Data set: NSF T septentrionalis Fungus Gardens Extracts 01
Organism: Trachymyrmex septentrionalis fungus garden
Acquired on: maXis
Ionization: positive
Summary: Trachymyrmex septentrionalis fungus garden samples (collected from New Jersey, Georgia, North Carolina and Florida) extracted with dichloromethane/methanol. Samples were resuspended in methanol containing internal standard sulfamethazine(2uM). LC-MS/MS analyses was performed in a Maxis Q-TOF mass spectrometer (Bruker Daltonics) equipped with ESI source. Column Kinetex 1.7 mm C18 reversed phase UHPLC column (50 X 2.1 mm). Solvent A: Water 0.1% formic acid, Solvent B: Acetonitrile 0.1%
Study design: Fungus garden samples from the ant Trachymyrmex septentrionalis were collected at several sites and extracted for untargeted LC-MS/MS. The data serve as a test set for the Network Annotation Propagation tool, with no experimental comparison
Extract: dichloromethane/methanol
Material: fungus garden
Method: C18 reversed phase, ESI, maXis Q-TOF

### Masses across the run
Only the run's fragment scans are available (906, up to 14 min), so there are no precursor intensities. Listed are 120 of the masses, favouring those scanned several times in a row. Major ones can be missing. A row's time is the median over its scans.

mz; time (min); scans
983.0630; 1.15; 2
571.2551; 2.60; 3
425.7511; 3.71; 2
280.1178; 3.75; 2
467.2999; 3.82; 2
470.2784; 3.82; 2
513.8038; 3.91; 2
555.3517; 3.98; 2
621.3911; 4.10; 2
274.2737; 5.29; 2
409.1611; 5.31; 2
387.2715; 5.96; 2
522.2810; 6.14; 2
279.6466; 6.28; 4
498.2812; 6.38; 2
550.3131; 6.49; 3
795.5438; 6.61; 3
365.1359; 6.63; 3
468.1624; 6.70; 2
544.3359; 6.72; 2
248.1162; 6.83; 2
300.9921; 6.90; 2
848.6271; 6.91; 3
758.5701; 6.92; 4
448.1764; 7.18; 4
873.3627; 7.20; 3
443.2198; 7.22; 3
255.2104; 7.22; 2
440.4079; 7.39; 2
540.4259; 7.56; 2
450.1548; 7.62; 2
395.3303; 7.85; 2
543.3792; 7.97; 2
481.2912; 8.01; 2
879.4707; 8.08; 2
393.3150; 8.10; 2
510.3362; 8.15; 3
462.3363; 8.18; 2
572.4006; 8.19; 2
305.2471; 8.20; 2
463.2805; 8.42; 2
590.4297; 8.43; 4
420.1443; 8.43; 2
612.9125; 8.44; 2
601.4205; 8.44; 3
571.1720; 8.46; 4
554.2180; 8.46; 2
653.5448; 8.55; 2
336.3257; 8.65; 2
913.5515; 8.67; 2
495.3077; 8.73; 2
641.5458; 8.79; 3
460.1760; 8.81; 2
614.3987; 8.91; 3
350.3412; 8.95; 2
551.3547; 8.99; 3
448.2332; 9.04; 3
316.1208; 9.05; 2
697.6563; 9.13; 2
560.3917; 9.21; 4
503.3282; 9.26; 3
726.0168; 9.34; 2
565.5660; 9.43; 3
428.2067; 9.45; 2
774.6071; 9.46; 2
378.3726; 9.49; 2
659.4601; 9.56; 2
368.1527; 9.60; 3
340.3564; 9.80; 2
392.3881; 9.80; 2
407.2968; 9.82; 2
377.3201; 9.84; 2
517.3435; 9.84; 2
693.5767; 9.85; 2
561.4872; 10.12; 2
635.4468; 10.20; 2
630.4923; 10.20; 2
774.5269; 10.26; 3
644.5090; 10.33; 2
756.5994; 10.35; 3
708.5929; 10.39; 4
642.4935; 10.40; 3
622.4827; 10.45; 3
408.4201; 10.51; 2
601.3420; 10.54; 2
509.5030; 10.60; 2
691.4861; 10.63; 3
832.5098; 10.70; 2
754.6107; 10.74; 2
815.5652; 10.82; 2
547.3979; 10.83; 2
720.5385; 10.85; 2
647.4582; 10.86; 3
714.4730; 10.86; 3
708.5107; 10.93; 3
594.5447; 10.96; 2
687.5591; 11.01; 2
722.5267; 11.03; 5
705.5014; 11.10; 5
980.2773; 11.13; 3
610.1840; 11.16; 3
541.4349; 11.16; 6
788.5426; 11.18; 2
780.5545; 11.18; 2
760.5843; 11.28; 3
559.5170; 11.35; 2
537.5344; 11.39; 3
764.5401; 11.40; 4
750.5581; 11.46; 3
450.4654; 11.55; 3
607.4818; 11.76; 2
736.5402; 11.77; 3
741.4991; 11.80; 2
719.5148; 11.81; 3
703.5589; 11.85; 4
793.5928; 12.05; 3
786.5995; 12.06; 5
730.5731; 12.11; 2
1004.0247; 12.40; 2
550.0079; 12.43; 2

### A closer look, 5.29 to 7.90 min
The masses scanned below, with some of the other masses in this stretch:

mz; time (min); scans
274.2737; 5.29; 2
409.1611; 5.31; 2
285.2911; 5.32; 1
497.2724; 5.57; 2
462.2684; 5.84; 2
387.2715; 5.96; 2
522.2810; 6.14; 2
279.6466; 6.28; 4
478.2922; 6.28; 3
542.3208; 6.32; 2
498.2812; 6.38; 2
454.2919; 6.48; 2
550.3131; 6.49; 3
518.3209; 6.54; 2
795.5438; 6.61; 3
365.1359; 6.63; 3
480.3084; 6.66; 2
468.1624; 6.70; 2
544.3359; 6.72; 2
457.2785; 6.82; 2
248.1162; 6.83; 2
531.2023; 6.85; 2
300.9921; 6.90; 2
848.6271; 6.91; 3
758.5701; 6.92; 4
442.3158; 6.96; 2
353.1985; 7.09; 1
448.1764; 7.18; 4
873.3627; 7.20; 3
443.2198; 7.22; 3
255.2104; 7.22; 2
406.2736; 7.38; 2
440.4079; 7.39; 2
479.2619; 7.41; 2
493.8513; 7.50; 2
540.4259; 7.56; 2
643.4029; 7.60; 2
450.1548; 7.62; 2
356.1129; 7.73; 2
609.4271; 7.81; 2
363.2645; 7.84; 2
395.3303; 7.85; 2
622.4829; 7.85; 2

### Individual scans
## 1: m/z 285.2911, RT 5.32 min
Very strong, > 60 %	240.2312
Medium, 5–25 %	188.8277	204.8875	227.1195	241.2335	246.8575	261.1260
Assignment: Ion C17H37N2O+, likely [M+H]+ of C17H36N2O; structure open. A better scan would help confirm this.
Possible structures for C17H36N2O [M+H]+ (probability):
N-[3-(Dimethylamino)propyl]dodecanamide, CCCCCCCCCCCC(=O)NCCCN(C)C: 0.25
N-[2-(dimethylamino)ethyl]tridecanamide, CCCCCCCCCCCCC(=O)NCCN(C)C: 0.10
N-[3-(ethylamino)propyl]dodecanamide, CCCCCCCCCCCC(=O)NCCCNCC: 0.03
not listed: 0.62
Peaks:
240.2312: C15H30NO+ (loss of C2H7N)

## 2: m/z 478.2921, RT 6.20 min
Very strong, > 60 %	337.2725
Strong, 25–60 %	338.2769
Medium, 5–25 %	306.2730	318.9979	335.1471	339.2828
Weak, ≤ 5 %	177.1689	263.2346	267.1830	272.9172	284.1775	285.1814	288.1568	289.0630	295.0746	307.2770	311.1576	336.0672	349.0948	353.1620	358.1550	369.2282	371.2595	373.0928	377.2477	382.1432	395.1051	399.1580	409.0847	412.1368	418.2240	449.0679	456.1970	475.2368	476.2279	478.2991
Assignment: [M+H]+ of LPE 18:2, C23H44NO7P (rule-based lipid annotation).
Peaks:
337.2725: C21H37O3+

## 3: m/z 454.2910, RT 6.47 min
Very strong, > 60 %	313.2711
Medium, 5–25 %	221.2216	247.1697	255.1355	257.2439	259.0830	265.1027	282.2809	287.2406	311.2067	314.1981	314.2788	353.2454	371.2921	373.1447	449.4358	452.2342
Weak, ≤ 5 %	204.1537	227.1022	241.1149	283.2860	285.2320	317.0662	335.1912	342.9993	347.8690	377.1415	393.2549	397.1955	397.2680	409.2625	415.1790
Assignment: Fragments are those of a lysophosphatidylethanolamine. Mass fits LPE 16:0, C21H44NO7P, as [M+H]+. The spectrum gives chain length, not branching or attachment site.
Peaks:
353.2454: C17H38O5P+
255.1355: C10H24O5P+
247.1697: C16H23O2+

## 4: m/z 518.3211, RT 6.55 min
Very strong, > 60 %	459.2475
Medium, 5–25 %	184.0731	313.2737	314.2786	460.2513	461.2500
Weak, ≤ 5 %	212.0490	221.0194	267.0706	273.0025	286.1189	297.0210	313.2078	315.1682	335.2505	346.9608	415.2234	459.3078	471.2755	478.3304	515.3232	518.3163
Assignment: [M+Na]+ of LPC 16:0 or its isomer PC O-16:0, C24H50NO7P.
Peaks:
518.3163: C24H50NNaO7P+ precursor
459.2475: C21H41NaO7P+ (loss of C3H9N)
313.2737: C19H37O3+

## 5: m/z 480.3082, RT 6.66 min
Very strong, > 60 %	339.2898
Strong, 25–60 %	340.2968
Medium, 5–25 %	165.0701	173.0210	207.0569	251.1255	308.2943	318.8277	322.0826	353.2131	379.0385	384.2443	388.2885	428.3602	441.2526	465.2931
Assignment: Fragments are those of a lysophosphatidylethanolamine. Mass fits LPE 18:1, C23H46NO7P, as [M+H]+. Double-bond position and branching are not determined.
Peaks:
339.2898: C21H39O3+
308.2943: C20H38NO+
173.0210: C3H10O6P+
165.0701: C13H9+

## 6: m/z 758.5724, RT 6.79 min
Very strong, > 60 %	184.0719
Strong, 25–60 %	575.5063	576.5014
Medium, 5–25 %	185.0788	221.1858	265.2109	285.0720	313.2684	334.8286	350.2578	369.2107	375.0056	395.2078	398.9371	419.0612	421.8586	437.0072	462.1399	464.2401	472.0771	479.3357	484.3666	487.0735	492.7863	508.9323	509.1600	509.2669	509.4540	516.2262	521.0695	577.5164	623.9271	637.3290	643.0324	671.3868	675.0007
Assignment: [M+H]+ of PC 34:2, C42H80NO8P (rule-based lipid annotation). Sum composition; the individual chains are not resolved.
Peaks:
577.5164: C37H69O4+
575.5063: C40H65NO+•
509.4540: C32H61O4+
464.2401: C21H39NO8P+
285.0720: C9H18O8P+

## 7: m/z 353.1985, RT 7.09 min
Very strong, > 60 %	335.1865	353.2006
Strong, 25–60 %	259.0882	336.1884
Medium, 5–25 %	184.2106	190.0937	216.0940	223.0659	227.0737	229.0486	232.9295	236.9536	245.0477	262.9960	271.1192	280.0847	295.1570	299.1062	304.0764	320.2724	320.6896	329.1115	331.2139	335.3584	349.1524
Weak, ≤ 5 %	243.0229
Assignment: Ranked ion formulas (unconfirmed): C18H30N2O3P+ 0.19. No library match.

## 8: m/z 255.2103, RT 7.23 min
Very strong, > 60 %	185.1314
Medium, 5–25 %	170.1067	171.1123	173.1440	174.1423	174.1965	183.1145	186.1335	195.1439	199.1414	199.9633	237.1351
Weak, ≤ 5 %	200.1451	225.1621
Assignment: Ion formula C19H27+; adduct and structure open. Possibly formed in the source.
Peaks:
185.1314: C14H17+ (loss of C5H10)

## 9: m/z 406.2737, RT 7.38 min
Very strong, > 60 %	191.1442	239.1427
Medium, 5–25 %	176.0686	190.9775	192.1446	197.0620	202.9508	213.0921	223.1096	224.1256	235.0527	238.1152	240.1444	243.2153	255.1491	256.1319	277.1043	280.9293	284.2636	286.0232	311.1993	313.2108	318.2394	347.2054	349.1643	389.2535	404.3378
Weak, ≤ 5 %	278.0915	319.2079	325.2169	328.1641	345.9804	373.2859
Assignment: Tentative composition C27H36NO2+. A better scan would help confirm this.

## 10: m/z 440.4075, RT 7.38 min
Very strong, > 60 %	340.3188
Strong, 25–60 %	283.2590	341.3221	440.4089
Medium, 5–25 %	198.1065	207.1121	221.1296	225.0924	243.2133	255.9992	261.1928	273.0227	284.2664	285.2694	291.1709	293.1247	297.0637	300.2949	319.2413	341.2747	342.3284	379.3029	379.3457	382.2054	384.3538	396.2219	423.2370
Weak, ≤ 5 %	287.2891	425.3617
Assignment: Tentative composition C27H54NO3+. A better scan would help confirm this.

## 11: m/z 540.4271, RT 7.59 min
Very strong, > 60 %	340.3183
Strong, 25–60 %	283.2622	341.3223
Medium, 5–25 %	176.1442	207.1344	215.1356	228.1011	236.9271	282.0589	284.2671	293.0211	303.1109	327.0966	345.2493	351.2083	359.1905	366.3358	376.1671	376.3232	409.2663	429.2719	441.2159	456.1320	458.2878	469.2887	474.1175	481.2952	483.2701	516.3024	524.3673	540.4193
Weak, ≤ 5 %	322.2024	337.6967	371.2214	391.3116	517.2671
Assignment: Tentative composition C31H58NO6+. A better scan would help confirm this.

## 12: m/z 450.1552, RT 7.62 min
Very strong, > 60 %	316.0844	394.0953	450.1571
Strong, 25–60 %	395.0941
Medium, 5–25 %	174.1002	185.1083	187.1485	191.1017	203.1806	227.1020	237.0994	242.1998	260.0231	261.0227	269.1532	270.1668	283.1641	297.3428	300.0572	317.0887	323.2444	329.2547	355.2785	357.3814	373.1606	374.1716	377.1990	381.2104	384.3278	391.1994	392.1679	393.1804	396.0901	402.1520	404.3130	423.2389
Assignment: Tentative composition C26H28NO2S2+. A better scan would help confirm this.

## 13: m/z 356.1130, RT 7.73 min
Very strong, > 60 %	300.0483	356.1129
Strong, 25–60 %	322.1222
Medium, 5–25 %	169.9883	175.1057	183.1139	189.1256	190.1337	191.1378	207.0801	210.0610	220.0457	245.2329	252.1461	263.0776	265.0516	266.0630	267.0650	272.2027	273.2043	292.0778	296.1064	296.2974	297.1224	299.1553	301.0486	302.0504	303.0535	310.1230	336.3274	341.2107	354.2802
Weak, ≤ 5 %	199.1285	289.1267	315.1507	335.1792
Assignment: Tentative composition C20H22NOS2+. A better scan would help confirm this.

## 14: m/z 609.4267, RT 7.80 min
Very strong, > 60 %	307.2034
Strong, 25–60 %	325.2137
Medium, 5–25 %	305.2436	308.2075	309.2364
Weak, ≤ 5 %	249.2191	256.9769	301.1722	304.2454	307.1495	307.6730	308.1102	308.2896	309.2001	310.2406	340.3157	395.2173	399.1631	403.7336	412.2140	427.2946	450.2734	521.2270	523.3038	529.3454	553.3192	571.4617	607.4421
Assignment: Ion formula C40H58NaO3+; adduct and structure open. Another ion of the same compound would help confirm this.
Peaks:
325.2137: C20H30NaO2+
307.2034: C20H28NaO+
305.2436: C18H34NaO2+

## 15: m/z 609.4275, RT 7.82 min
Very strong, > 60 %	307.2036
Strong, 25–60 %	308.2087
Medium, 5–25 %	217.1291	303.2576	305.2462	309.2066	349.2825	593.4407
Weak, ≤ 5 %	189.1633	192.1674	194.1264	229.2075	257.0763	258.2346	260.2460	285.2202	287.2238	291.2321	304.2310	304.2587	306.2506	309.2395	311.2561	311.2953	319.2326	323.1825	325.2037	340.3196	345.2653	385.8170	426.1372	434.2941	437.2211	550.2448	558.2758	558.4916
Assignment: Ion formula C40H58NaO3+; adduct and structure open. Another ion of the same compound would help confirm this.
Peaks:
311.2561: C17H36NaO3+
307.2036: C20H28NaO+
291.2321: C19H31O2+
285.2202: C20H29O+

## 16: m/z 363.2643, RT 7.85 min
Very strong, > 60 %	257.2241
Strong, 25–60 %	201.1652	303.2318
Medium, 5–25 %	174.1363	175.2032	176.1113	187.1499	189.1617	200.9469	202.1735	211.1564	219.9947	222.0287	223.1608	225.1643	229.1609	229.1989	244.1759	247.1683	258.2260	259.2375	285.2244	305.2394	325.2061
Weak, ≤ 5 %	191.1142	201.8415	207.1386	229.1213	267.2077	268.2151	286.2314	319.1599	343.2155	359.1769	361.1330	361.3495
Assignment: Tentative composition C21H35N2O3+. A better scan would help confirm this.

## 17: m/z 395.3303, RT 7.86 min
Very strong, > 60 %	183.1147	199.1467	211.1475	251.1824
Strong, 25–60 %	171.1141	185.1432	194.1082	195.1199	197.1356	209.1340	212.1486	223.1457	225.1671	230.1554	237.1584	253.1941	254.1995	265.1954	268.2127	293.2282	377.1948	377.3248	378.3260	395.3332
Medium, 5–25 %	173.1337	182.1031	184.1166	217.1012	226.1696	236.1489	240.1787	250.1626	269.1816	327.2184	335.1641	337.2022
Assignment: Ion formula C28H43O+; adduct and structure open. Some main peaks are unassigned, so the spectrum may be mixed.

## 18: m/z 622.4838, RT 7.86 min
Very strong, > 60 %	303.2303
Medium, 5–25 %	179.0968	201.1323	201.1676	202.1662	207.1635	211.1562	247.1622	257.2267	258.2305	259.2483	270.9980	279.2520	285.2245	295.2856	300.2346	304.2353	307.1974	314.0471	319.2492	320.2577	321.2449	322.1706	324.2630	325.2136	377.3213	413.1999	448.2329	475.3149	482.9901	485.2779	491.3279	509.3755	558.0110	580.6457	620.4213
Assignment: Ion formula C40H64NO4+; adduct and structure open. A better scan would help confirm this.
Peaks:
509.3755: C37H49O+
377.3213: C28H41+
322.1706: C25H22+•
321.2449: C23H31N+•
320.2577: C20H34NO2+
319.2492: C20H33NO2+•
303.2303: C20H31O2+
257.2267: C19H29+

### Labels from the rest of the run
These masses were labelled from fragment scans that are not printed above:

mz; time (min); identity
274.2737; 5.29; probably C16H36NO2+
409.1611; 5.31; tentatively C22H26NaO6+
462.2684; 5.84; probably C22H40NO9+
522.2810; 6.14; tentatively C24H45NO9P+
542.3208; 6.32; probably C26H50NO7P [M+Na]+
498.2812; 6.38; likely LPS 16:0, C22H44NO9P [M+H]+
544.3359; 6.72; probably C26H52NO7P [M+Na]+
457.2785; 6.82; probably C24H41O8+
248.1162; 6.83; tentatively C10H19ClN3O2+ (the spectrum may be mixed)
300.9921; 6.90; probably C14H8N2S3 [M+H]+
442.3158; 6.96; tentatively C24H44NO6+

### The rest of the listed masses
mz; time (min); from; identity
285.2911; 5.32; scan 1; probably C17H36N2O [M+H]+
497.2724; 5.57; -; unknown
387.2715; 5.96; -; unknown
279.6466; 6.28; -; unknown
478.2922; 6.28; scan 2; LPE 18:2, C23H44NO7P [M+H]+
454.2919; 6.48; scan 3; LPE 16:0, C21H44NO7P [M+H]+
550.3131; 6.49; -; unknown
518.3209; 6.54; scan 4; LPC 16:0 or its isomer PC O-16:0, C24H50NO7P [M+Na]+, often an added standard
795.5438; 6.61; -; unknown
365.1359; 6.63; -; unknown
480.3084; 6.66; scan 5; LPE 18:1, C23H46NO7P [M+H]+
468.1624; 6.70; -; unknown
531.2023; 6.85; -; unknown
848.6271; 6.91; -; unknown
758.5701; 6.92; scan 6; PC 34:2, C42H80NO8P [M+H]+
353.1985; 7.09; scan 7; unknown
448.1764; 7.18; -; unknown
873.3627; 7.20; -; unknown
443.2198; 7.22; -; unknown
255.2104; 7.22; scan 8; probably C19H27+
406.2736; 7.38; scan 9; tentatively C27H36NO2+
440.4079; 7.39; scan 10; tentatively C27H54NO3+
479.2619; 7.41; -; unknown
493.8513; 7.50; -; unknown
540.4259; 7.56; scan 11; tentatively C31H58NO6+
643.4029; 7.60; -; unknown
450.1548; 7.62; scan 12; tentatively C26H28NO2S2+
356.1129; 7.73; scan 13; tentatively C20H22NOS2+
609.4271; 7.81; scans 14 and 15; probably C40H58NaO3+
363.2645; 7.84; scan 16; tentatively C21H35N2O3+
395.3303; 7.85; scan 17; probably C28H43O+ (the spectrum may be mixed)
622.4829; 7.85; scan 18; probably C40H64NO4+